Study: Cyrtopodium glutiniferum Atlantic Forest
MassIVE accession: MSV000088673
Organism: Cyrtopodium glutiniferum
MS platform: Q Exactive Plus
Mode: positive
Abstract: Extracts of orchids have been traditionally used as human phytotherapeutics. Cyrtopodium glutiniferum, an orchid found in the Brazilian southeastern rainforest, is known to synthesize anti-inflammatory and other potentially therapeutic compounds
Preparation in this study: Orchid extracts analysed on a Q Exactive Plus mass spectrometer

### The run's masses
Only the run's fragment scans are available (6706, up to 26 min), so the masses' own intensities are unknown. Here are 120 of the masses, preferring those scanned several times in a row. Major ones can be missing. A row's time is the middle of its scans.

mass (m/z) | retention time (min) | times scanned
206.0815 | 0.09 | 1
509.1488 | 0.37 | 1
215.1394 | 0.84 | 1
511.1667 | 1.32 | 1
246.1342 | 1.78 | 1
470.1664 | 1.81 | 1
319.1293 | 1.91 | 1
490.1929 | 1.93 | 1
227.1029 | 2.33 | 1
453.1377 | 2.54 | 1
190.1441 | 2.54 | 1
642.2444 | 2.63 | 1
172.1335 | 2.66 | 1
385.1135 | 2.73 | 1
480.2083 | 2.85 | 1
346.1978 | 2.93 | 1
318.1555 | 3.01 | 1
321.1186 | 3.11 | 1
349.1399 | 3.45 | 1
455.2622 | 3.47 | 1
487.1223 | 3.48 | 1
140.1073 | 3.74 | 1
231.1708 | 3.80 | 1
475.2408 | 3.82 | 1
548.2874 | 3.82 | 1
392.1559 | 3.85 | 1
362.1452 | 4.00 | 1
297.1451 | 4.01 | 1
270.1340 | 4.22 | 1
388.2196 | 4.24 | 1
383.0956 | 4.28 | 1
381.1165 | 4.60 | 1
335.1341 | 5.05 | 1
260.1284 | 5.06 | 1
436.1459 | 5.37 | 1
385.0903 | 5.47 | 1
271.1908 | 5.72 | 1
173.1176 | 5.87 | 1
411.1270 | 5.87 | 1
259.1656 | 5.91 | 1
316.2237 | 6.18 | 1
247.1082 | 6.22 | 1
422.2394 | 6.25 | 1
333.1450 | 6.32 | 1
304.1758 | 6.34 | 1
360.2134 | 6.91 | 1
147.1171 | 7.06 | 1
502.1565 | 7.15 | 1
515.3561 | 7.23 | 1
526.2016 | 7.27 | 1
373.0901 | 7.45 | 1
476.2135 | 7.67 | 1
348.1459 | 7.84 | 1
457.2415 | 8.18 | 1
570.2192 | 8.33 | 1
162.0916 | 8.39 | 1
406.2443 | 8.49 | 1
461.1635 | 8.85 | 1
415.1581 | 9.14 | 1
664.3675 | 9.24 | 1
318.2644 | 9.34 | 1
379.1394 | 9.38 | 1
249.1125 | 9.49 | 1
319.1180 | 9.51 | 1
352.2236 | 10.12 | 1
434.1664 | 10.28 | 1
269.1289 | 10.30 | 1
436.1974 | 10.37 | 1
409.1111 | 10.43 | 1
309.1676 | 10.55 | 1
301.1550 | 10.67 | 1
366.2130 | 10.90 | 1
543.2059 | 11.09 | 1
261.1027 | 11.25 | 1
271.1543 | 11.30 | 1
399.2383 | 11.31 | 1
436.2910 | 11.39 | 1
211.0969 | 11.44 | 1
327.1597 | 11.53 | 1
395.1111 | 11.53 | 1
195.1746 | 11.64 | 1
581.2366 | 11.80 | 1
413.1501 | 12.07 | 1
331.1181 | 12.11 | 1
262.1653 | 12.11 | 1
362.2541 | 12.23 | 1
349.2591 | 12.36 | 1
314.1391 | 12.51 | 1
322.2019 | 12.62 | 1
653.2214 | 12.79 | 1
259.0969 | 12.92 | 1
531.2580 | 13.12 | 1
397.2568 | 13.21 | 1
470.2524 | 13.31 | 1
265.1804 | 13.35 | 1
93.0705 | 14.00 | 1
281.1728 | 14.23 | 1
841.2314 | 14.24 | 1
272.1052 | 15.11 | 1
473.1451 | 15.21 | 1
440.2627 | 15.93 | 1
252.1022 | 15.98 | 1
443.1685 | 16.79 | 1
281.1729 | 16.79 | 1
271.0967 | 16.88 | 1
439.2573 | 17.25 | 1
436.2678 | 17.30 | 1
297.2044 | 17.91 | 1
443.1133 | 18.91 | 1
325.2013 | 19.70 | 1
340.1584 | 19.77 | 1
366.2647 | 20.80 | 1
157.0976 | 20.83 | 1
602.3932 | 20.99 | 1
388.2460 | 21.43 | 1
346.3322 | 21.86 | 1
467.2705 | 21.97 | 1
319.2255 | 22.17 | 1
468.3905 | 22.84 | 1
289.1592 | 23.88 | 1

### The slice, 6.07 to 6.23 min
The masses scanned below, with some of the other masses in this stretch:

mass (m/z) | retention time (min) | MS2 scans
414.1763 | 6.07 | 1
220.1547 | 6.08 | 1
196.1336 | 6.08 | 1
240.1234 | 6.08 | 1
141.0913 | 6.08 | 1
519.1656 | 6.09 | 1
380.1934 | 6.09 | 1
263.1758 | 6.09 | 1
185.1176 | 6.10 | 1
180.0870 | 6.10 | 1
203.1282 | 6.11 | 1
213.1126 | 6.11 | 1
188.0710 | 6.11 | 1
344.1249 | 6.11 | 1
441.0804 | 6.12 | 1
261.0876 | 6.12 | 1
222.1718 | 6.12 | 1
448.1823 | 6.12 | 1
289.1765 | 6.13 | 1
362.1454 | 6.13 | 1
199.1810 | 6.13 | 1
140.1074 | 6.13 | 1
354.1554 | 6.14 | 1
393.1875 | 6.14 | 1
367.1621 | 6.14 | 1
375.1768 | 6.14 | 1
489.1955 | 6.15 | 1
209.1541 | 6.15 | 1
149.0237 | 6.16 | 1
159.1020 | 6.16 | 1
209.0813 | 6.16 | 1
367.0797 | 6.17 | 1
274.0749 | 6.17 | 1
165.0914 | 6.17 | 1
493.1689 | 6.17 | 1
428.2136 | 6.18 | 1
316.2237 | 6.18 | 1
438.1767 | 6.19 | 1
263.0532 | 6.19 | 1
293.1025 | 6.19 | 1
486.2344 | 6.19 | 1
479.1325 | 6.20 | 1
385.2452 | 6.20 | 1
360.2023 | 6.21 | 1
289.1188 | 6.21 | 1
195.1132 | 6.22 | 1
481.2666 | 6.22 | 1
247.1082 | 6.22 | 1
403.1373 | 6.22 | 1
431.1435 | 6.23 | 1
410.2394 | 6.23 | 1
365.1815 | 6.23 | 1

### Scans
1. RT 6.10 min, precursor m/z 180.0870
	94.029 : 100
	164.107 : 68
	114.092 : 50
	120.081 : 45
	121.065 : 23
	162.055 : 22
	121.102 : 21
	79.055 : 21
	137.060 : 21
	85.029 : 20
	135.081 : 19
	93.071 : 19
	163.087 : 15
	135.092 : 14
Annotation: Best ion formula, uncertain: C6H14NO5+. This ion alone may not settle the call. Much of the strong signal is not assigned to this ion.

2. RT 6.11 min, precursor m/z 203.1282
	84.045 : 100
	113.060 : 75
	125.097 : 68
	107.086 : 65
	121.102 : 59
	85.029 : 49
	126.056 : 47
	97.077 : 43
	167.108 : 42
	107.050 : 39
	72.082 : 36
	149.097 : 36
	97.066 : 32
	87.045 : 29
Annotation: Mass differences fit 2 H2O to 167.108, 3 H2O to 149.097. Fragments with one fitting formula: 125.097 C8H13O+, 113.060 C6H9O2+, 97.077 C5H9N2+, 97.066 C6H9O+, 87.045 C4H7O2+, 85.029 C4H5O2+.

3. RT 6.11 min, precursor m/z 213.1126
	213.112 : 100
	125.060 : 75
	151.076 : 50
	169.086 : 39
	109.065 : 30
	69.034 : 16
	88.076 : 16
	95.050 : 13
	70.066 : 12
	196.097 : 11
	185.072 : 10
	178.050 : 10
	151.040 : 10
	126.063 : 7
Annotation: Fragments with one fitting formula: 125.060 C7H9O2+, 109.065 C7H9O+, 95.050 C6H7O+, 88.076 C4H10NO+, 70.066 C4H8N+, 69.034 C4H5O+. Often a marker: 70.066 (proline immonium); isomers are possible.

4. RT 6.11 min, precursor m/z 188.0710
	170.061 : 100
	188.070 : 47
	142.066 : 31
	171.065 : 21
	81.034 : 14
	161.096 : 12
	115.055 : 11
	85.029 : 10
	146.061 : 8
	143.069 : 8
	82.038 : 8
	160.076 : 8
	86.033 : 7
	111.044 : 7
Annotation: The ion is C11H10NO2+.
Assigned peaks: m/z 188.070 C11H10NO2+ precursor | m/z 170.061 C11H8NO+ (H2O lost) | m/z 160.076 C10H10NO+ (CO lost) | m/z 146.061 C9H8NO+ (C2H2O lost) | m/z 142.066 C10H8N+ (CH2O2 lost) | m/z 115.055 C9H7+ (C2H3NO2 lost) | m/z 111.044 C6H7O2+ (C5H3N lost) | m/z 85.029 C4H5O2+ | m/z 81.034 C5H5O+

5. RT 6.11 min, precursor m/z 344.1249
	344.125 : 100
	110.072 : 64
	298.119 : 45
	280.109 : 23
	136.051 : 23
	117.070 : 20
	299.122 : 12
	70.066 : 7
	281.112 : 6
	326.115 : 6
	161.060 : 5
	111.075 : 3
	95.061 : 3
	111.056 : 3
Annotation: Likely formula C17H17N3O5 ([M+H]+, ion C17H18N3O5+). Likely class: Carboxylic acids and derivatives.
Assigned peaks: m/z 344.125 C17H18N3O5+ precursor | m/z 326.115 C17H16N3O4+ (H2O lost) | m/z 298.119 C16H16N3O3+ (CH2O2 lost) | m/z 280.109 C16H14N3O2+ (CH2O2 + H2O lost) | m/z 161.060 C10H9O2+ | m/z 136.051 C6H6N3O+ | m/z 117.070 C9H9+ | m/z 111.056 C5H7N2O+ | m/z 110.072 C5H8N3+ | m/z 95.061 C5H7N2+ | m/z 70.066 C4H8N+

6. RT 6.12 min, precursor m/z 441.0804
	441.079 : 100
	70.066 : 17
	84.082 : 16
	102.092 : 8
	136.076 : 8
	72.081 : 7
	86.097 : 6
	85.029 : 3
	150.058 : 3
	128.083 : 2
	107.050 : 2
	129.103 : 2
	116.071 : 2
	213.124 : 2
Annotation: Fragments with one fitting formula: 136.076 C8H10NO+, 129.103 C6H13N2O+, 128.083 C5H10N3O+, 116.071 C5H10NO2+, 107.050 C7H7O+, 102.092 C5H12NO+, 86.097 C5H12N+, 85.029 C4H5O2+, 84.082 C5H10N+, 72.081 C4H10N+. Often a marker: 136.076 (tyrosine immonium), 86.097 (leucine or isoleucine immonium), 84.082 (lysine or pipecolate immonium); isomers are possible.

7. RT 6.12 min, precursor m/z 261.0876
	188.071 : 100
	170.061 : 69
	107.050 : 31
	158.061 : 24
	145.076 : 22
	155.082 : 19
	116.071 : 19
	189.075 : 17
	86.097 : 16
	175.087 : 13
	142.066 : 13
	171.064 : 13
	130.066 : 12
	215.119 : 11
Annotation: Likely formula C13H12N2O4 ([M+H]+, ion C13H13N2O4+).
Assigned peaks: m/z 188.071 C11H10NO2+ (C2H3NO2 lost) | m/z 175.087 C10H11N2O+ (C3H2O3 lost) | m/z 170.061 C11H8NO+ (C2H5NO3 lost) | m/z 158.061 C10H8NO+ | m/z 145.076 C9H9N2+ | m/z 142.066 C10H8N+ | m/z 130.066 C9H8N+ | m/z 107.050 C7H7O+
Ranked candidates for C13H12N2O4 [M+H]+: O=C(O)C1Cc2c([nH]c3ccccc23)C(C(=O)O)N1 10% | none of these 90%

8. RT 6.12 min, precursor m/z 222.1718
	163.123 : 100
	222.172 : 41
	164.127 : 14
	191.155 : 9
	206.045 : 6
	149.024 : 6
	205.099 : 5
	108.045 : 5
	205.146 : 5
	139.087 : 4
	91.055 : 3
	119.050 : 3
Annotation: Best ion formula, uncertain: C11H20N5+. This spectrum alone may not be enough to confirm it.
Assigned peaks: m/z 222.172 C11H20N5+ precursor | m/z 205.146 C11H17N4+ (NH3 lost) | m/z 163.123 C10H15N2+ (CH5N3 lost)

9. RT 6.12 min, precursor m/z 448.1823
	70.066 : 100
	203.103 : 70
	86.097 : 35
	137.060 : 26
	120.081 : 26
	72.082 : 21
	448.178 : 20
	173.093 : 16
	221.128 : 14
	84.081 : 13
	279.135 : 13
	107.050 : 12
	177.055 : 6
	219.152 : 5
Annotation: Best ion formula, uncertain: C19H30NO11+. This ion alone may not settle the call.
Assigned peaks: m/z 177.055 C10H9O3+ | m/z 137.060 C8H9O2+ | m/z 120.081 C8H10N+ | m/z 107.050 C7H7O+ | m/z 86.097 C5H12N+ | m/z 84.081 C5H10N+ | m/z 72.082 C4H10N+ | m/z 70.066 C4H8N+

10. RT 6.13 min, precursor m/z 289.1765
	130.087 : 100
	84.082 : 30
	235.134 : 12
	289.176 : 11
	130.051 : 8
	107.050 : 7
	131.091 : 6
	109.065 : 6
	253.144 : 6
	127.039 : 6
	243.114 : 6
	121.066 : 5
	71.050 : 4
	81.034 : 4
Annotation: Likely formula C13H24N2O5 ([M+H]+, ion C13H25N2O5+). Likely class: Carboxylic acids and derivatives.
Assigned peaks: m/z 289.176 C13H25N2O5+ precursor | m/z 130.087 C6H12NO2+ | m/z 130.051 C5H8NO3+ | m/z 127.039 C6H7O3+ | m/z 121.066 C8H9O+ | m/z 109.065 C7H9O+ | m/z 107.050 C7H7O+ | m/z 84.082 C5H10N+ | m/z 81.034 C5H5O+ | m/z 71.050 C4H7O+

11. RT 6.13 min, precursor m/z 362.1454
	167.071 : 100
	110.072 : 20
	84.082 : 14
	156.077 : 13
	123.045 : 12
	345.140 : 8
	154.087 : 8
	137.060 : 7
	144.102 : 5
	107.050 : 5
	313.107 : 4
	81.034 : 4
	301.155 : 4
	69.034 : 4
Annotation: Likely formula C15H20O9 ([M+NH4]+, ion C15H24NO9+). This scan alone may not settle the call.
Assigned peaks: m/z 167.071 C9H11O3+ | m/z 154.087 C8H12NO2+ | m/z 137.060 C8H9O2+ | m/z 123.045 C7H7O2+ | m/z 107.050 C7H7O+

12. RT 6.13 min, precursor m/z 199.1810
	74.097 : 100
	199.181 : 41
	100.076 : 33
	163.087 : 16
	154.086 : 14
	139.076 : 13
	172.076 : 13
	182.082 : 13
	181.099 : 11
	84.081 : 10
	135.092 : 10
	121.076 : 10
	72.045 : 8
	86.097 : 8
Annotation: Likely formula C11H22N2O ([M+H]+, ion C11H23N2O+). Likely class: Organic carbonic acids and derivatives.
Assigned peaks: m/z 199.181 C11H23N2O+ precursor | m/z 100.076 C5H10NO+ (C6H13N lost) | m/z 86.097 C5H12N+ | m/z 84.081 C5H10N+ | m/z 74.097 C4H12N+ | m/z 72.045 C3H6NO+
Ranked candidates for C11H22N2O [M+H]+: 3-cyclohexyl-1,1-diethylurea, CCN(CC)C(=O)NC1CCCCC1 16% | 3-(cyclopentylmethyl)-1,1-diethylurea, CCN(CC)C(=O)NCC1CCCC1 5% | none of these 79%

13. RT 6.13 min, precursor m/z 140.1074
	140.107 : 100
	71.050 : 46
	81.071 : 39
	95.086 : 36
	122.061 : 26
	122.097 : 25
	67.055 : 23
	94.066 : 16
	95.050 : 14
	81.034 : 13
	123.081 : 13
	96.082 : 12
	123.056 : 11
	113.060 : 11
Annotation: The ion is C8H14NO+.
Assigned peaks: m/z 140.107 C8H14NO+ precursor | m/z 123.081 C8H11O+ (NH3 lost) | m/z 122.097 C8H12N+ (H2O lost) | m/z 96.082 C6H10N+ (C2H4O lost) | m/z 95.086 C7H11+ (CH3NO lost) | m/z 95.050 C6H7O+ (C2H7N lost) | m/z 94.066 C6H8N+ (C2H6O lost) | m/z 81.071 C6H9+ (C2H5NO lost) | m/z 81.034 C5H5O+ (C3H9N lost) | m/z 71.050 C4H7O+ (C4H7N lost) | m/z 67.055 C5H7+ (C3H7NO lost)

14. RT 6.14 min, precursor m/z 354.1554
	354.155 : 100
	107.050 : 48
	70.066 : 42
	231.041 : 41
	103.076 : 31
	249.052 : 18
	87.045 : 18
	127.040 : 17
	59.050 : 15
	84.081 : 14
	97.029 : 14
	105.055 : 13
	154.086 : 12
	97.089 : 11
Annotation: Best ion formula, uncertain: C17H24NO7+.
Assigned peaks: m/z 354.155 C17H24NO7+ precursor | m/z 154.086 C8H12NO2+ | m/z 127.040 C6H7O3+ | m/z 107.050 C7H7O+ | m/z 105.055 C4H9O3+ | m/z 103.076 C5H11O2+ | m/z 97.029 C5H5O2+ | m/z 87.045 C4H7O2+ | m/z 84.081 C5H10N+ | m/z 70.066 C4H8N+ | m/z 59.050 C3H7O+

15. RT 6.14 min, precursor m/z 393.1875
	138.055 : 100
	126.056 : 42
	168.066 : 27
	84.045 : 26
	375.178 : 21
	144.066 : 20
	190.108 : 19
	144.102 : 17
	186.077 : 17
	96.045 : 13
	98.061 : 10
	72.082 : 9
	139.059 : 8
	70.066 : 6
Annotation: Likely formula C16H28N2O9 ([M+H]+, ion C16H29N2O9+).
Assigned peaks: m/z 375.178 C16H27N2O8+ (H2O lost) | m/z 190.108 C8H16NO4+ | m/z 186.077 C8H12NO4+ | m/z 168.066 C8H10NO3+ | m/z 144.102 C7H14NO2+ | m/z 144.066 C6H10NO3+ | m/z 138.055 C7H8NO2+ | m/z 126.056 C6H8NO2+ | m/z 98.061 C5H8NO+ | m/z 96.045 C5H6NO+ | m/z 84.045 C4H6NO+ | m/z 72.082 C4H10N+ | m/z 70.066 C4H8N+
Ranked candidates for C16H28N2O9 [M+H]+: CC(=O)NC1C(O)OC(CO)C(O)C1OC(C)C(=O)NC(C(=O)O)C(C)C (in silico) 10% | CC(=O)NC(C=O)C(OC(C)C(=O)NC(C(=O)O)C(C)C)C(O)C(O)CO (in silico) 3% | none of these 87%

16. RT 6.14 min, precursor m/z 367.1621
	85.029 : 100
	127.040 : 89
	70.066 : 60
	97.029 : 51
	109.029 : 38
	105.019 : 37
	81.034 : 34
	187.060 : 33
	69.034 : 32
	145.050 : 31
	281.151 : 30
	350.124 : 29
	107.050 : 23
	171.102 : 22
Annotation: Best ion formula, uncertain: C16H23N4O6+.
Assigned peaks: m/z 281.151 C14H21N2O4+ (C2H2N2O2 lost) | m/z 187.060 C8H11O5+ | m/z 171.102 C9H15O3+ | m/z 145.050 C6H9O4+ | m/z 127.040 C6H7O3+ | m/z 109.029 C6H5O2+ | m/z 107.050 C7H7O+ | m/z 105.019 C3H5O4+ | m/z 97.029 C5H5O2+ | m/z 85.029 C4H5O2+ | m/z 81.034 C5H5O+ | m/z 70.066 C4H8N+ | m/z 69.034 C4H5O+

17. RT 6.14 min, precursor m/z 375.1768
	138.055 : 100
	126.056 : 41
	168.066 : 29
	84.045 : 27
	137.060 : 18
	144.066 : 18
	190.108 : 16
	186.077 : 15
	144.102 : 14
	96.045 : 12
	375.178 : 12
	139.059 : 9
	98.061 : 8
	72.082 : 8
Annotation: Comes out with scan 15, and together they fit one molecule, C16H28N2O9, as [M+H]+ there and [M+H-H2O]+ here. So this ion is probably C16H27N2O8+.
Assigned peaks: m/z 375.178 C16H27N2O8+ precursor | m/z 190.108 C8H16NO4+ | m/z 186.077 C8H12NO4+ | m/z 168.066 C8H10NO3+ | m/z 144.102 C7H14NO2+ | m/z 144.066 C6H10NO3+ | m/z 138.055 C7H8NO2+ | m/z 137.060 C8H9O2+ | m/z 126.056 C6H8NO2+ | m/z 98.061 C5H8NO+ | m/z 96.045 C5H6NO+ | m/z 84.045 C4H6NO+ | m/z 72.082 C4H10N+

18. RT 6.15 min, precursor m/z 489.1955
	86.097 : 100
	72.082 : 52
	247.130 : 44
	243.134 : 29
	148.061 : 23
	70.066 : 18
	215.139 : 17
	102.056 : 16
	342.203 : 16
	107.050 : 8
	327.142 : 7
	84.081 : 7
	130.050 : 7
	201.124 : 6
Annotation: Fragments with one fitting formula: 148.061 C5H10NO4+, 130.050 C5H8NO3+, 107.050 C7H7O+, 102.056 C4H8NO2+, 86.097 C5H12N+, 84.081 C5H10N+, 72.082 C4H10N+, 70.066 C4H8N+. Often a marker: 86.097 (leucine or isoleucine immonium), 70.066 (proline immonium); isomers are possible.

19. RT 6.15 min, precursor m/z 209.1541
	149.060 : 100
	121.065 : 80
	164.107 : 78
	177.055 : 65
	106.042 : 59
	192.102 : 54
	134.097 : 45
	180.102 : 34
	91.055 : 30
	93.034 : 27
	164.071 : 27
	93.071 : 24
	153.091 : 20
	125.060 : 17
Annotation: The ion is C13H21O2+. This scan alone may not settle the call. Much of the strong signal is not assigned to this ion.

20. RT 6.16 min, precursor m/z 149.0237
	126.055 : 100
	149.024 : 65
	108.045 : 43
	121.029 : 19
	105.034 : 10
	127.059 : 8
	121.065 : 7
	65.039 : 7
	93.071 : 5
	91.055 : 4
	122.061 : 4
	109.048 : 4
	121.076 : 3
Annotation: Best ion formula, uncertain: C8H5O3+. This spectrum alone may not be enough to confirm it. Much of the strong signal is not assigned to this ion.

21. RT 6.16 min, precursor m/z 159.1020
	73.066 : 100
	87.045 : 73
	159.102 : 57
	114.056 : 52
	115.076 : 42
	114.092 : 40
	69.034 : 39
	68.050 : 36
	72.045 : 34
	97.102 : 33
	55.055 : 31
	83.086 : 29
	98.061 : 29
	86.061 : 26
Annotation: Fragments with one fitting formula: 115.076 C6H11O2+, 114.092 C6H12NO+, 114.056 C5H8NO2+, 98.061 C5H8NO+, 97.102 C7H13+, 87.045 C4H7O2+, 86.061 C4H8NO+, 83.086 C6H11+, 73.066 C4H9O+, 69.034 C4H5O+.

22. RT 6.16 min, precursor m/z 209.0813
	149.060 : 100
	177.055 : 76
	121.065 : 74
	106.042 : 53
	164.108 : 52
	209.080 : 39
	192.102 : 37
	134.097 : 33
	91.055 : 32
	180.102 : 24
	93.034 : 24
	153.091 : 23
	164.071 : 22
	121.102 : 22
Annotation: The ion is C11H13O4+. Possibly formed in the source.
Assigned peaks: m/z 209.080 C11H13O4+ precursor | m/z 177.055 C10H9O3+ (CH4O lost) | m/z 153.091 C9H13O2+ (C2O2 lost) | m/z 149.060 C9H9O2+ (C2H4O2 lost) | m/z 121.102 C9H13+ (C2O4 lost) | m/z 121.065 C8H9O+ (C3H4O3 lost) | m/z 106.042 C7H6O+• | m/z 93.034 C6H5O+ | m/z 91.055 C7H7+

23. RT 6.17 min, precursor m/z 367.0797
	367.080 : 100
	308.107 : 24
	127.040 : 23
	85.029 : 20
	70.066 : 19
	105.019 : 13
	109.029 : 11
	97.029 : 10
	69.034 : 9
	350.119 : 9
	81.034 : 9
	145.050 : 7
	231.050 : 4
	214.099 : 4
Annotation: Fragments with one fitting formula: 145.050 C6H9O4+, 127.040 C6H7O3+, 109.029 C6H5O2+, 105.019 C3H5O4+, 97.029 C5H5O2+, 85.029 C4H5O2+, 81.034 C5H5O+, 69.034 C4H5O+.

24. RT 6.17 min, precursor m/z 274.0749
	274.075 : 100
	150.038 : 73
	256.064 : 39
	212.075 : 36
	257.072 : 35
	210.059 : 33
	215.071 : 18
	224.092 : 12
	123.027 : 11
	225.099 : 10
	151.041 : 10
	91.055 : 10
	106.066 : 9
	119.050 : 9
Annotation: Mass differences fit H2O to 256.064, CH2O2 + H2O to 210.059. Tentative formulas, best first: C11H16NO5S+ 0.67. The first would be C11H15NO5S as [M+H]+. Under C11H16NO5S+: assigned ions: 256.064 C11H14NO4S+, 212.075 C10H14NO2S+, 210.059 C10H12NO2S+, 150.038 C8H8NS+, 123.027 C7H7S+, 119.050 C8H7O+, 106.066 C7H8N+, 91.055 C7H7+.

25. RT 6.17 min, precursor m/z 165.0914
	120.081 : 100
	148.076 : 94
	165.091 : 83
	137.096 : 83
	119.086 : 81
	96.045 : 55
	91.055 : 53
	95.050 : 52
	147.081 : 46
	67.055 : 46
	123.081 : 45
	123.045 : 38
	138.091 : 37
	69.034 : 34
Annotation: Mass differences fit H2O to 147.081, CO to 137.096, C2H2O to 123.081, CH2O2 to 119.086. Fragments with one fitting formula: 137.096 C9H13O+, 123.081 C8H11O+, 123.045 C7H7O2+, 120.081 C8H10N+, 119.086 C9H11+, 96.045 C5H6NO+, 95.050 C6H7O+, 91.055 C7H7+, 69.034 C4H5O+. Often a marker: 120.081 (phenylalanine immonium), 91.055 (benzyl or tropylium); isomers are possible.

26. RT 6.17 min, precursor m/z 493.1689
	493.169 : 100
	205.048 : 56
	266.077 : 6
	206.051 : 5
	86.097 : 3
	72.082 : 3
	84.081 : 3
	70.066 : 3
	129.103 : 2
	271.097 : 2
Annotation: Likely formula C22H30O11 ([M+Na]+, ion C22H30NaO11+).
Assigned peaks: m/z 493.169 C22H30NaO11+ precursor | m/z 266.077 C11H15NaO6+• | m/z 205.048 C9H10NaO4+
Ranked candidates for C22H30O11 [M+Na]+: COc1cc(C(O)C(CO)Oc2c(OC)cc(C(O)C(O)CO)cc2OC)cc(OC)c1O (in silico) 18% | none of these 82%

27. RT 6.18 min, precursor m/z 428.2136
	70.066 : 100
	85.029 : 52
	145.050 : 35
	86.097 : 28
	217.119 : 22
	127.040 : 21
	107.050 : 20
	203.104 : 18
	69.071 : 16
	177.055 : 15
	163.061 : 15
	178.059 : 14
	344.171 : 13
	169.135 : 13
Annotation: The ion is C17H34NO11+.
Assigned peaks: m/z 344.171 C16H26NO7+ | m/z 177.055 C10H9O3+ | m/z 163.061 C6H11O5+ | m/z 145.050 C6H9O4+ | m/z 127.040 C6H7O3+ | m/z 107.050 C7H7O+ | m/z 85.029 C4H5O2+ | m/z 69.071 C5H9+

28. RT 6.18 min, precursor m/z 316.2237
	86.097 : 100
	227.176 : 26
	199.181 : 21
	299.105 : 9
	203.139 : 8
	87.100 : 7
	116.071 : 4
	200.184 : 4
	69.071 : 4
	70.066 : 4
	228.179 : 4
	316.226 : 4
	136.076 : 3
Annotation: Likely formula C15H29N3O4 ([M+H]+, ion C15H30N3O4+). Likely class: Polypeptides.
Assigned peaks: m/z 316.226 C15H30N3O4+ precursor | m/z 227.176 C12H23N2O2+ (C3H7NO2 lost) | m/z 203.139 C9H19N2O3+ | m/z 199.181 C11H23N2O+ | m/z 116.071 C5H10NO2+ | m/z 86.097 C5H12N+
Ranked candidates for C15H29N3O4 [M+H]+: Ile-Ile-Ala, CCC(C)C(N)C(=O)NC(C(=O)NC(C)C(=O)O)C(C)CC 8% | Leu-Leu-Ala, CC(C)CC(N)C(=O)NC(CC(C)C)C(=O)NC(C)C(=O)O 6% | Ile-Leu-Ala, CCC(C)C(N)C(=O)NC(CC(C)C)C(=O)NC(C)C(=O)O 6% | Leu-Ile-Ala, CCC(C)C(NC(=O)C(N)CC(C)C)C(=O)NC(C)C(=O)O 5% | none of these 75%

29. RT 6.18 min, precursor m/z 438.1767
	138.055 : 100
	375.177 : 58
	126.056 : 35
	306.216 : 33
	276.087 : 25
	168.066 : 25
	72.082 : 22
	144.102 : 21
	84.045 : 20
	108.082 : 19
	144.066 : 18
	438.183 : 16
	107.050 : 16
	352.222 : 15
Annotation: Best ion formula, uncertain: C21H28NO9+. This scan alone may not settle the call.
Assigned peaks: m/z 438.183 C21H28NO9+ precursor | m/z 276.087 C14H14NO5+ | m/z 168.066 C8H10NO3+ | m/z 144.102 C7H14NO2+ | m/z 144.066 C6H10NO3+ | m/z 138.055 C7H8NO2+ | m/z 126.056 C6H8NO2+ | m/z 108.082 C7H10N+ | m/z 107.050 C7H7O+ | m/z 84.045 C4H6NO+ | m/z 72.082 C4H10N+

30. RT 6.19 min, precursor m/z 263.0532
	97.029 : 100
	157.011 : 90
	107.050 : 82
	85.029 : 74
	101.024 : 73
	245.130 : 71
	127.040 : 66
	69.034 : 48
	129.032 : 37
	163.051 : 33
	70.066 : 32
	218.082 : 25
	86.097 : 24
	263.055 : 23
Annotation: Fragments with one fitting formula: 127.040 C6H7O3+, 107.050 C7H7O+, 101.024 C4H5O3+, 97.029 C5H5O2+, 86.097 C5H12N+, 85.029 C4H5O2+, 70.066 C4H8N+, 69.034 C4H5O+. Often a marker: 86.097 (leucine or isoleucine immonium), 70.066 (proline immonium); isomers are possible.

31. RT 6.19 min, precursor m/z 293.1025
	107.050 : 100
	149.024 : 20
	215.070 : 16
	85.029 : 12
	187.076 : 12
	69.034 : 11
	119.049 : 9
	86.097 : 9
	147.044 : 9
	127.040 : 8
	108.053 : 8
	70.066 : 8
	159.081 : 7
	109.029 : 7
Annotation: Best ion formula, uncertain: C15H17O6+.
Assigned peaks: m/z 187.076 C12H11O2+ | m/z 159.081 C11H11O+ | m/z 149.024 C8H5O3+ | m/z 147.044 C9H7O2+ | m/z 127.040 C6H7O3+ | m/z 119.049 C8H7O+ | m/z 109.029 C6H5O2+ | m/z 107.050 C7H7O+ | m/z 85.029 C4H5O2+ | m/z 69.034 C4H5O+

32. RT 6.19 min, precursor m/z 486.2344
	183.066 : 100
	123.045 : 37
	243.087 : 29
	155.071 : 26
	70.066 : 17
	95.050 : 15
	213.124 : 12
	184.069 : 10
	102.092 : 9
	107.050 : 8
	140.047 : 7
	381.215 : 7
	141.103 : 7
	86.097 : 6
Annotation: Likely formula C23H32O10 ([M+NH4]+, ion C23H36NO10+).
Assigned peaks: m/z 381.215 C17H33O9+ | m/z 243.087 C11H15O6+ | m/z 183.066 C9H11O4+ | m/z 155.071 C8H11O3+ | m/z 123.045 C7H7O2+ | m/z 107.050 C7H7O+ | m/z 95.050 C6H7O+

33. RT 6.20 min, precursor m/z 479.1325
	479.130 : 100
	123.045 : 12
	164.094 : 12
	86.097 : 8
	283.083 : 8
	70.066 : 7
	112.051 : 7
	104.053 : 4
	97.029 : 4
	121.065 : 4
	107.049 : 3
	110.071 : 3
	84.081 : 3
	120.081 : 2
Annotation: Fragments with one fitting formula: 164.094 C7H10N5+, 123.045 C7H7O2+, 112.051 C4H6N3O+, 107.049 C7H7O+, 97.029 C5H5O2+, 86.097 C5H12N+, 84.081 C5H10N+, 70.066 C4H8N+. Often a marker: 86.097 (leucine or isoleucine immonium), 84.081 (lysine or pipecolate immonium), 70.066 (proline immonium); isomers are possible.

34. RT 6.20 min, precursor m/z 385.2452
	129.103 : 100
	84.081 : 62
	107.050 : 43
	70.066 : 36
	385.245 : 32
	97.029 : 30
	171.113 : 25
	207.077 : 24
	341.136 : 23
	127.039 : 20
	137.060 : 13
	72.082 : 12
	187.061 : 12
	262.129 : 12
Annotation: Best ion formula, uncertain: C18H33N4O5+.
Assigned peaks: m/z 385.245 C18H33N4O5+ precursor | m/z 207.077 C10H11N2O3+ | m/z 187.061 C8H11O5+ | m/z 171.113 C8H15N2O2+ | m/z 137.060 C8H9O2+ | m/z 129.103 C6H13N2O+ | m/z 127.039 C6H7O3+ | m/z 107.050 C7H7O+ | m/z 97.029 C5H5O2+ | m/z 84.081 C5H10N+ | m/z 72.082 C4H10N+ | m/z 70.066 C4H8N+

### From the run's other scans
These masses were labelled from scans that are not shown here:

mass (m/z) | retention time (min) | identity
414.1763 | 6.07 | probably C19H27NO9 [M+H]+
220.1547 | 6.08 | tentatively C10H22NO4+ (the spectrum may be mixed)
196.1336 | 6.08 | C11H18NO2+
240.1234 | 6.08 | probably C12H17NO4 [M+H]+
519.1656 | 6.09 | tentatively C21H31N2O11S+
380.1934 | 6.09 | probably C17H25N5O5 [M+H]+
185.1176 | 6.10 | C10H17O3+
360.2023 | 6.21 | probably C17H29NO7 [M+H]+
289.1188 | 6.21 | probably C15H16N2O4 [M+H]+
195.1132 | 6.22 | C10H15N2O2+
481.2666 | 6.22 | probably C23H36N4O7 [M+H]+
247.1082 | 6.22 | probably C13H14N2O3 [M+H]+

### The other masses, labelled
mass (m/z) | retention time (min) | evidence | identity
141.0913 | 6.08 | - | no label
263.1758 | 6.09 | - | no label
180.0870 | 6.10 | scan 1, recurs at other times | tentatively C6H14NO5+ (the spectrum may be mixed) (perhaps background, or a peak's tail)
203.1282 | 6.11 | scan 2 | no label
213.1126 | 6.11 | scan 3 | no label
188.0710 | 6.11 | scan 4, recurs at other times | C11H10NO2+ (perhaps background, or a peak's tail)
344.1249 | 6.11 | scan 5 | probably C17H17N3O5 [M+H]+
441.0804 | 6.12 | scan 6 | no label
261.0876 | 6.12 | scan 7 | probably C13H12N2O4 [M+H]+
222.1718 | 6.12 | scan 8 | tentatively C11H20N5+
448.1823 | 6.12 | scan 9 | tentatively C19H30NO11+
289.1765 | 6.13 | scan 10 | probably C13H24N2O5 [M+H]+
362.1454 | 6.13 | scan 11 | probably C15H20O9 [M+NH4]+
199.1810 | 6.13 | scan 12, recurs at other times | probably C11H22N2O [M+H]+ (perhaps background, or a peak's tail)
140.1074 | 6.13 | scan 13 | C8H14NO+
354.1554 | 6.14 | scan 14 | tentatively C17H24NO7+
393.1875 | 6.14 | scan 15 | probably C16H28N2O9 [M+H]+
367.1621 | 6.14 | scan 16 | tentatively C16H23N4O6+
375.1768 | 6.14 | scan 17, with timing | probably [M+H-H2O]+ of the molecule that gives 393.1875 (C16H28N2O9)
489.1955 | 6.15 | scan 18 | no label
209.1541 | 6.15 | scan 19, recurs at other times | probably C13H21O2+ (the spectrum may be mixed) (perhaps background, or a peak's tail)
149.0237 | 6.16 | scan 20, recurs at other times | tentatively C8H5O3+ (the spectrum may be mixed) (perhaps background, or a peak's tail)
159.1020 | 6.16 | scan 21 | no label
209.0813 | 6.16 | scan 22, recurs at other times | C11H13O4+ (perhaps background, or a peak's tail)
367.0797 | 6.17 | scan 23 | no label
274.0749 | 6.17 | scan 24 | no label
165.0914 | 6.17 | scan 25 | no label
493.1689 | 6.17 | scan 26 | probably C22H30O11 [M+Na]+
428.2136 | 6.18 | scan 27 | C17H34NO11+
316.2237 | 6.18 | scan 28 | probably C15H29N3O4 [M+H]+
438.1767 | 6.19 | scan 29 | tentatively C21H28NO9+
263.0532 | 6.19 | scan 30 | no label
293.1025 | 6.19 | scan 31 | tentatively C15H17O6+
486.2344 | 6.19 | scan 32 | probably C23H32O10 [M+NH4]+
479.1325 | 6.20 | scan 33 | no label
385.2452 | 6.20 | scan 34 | tentatively C18H33N4O5+
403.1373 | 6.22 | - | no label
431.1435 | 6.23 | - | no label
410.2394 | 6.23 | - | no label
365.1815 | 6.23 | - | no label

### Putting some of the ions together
- At 6.14 min, 2 masses probably come from one molecule, C16H28N2O9: 393.1875 [M+H]+ and 375.1768 [M+H-H2O]+.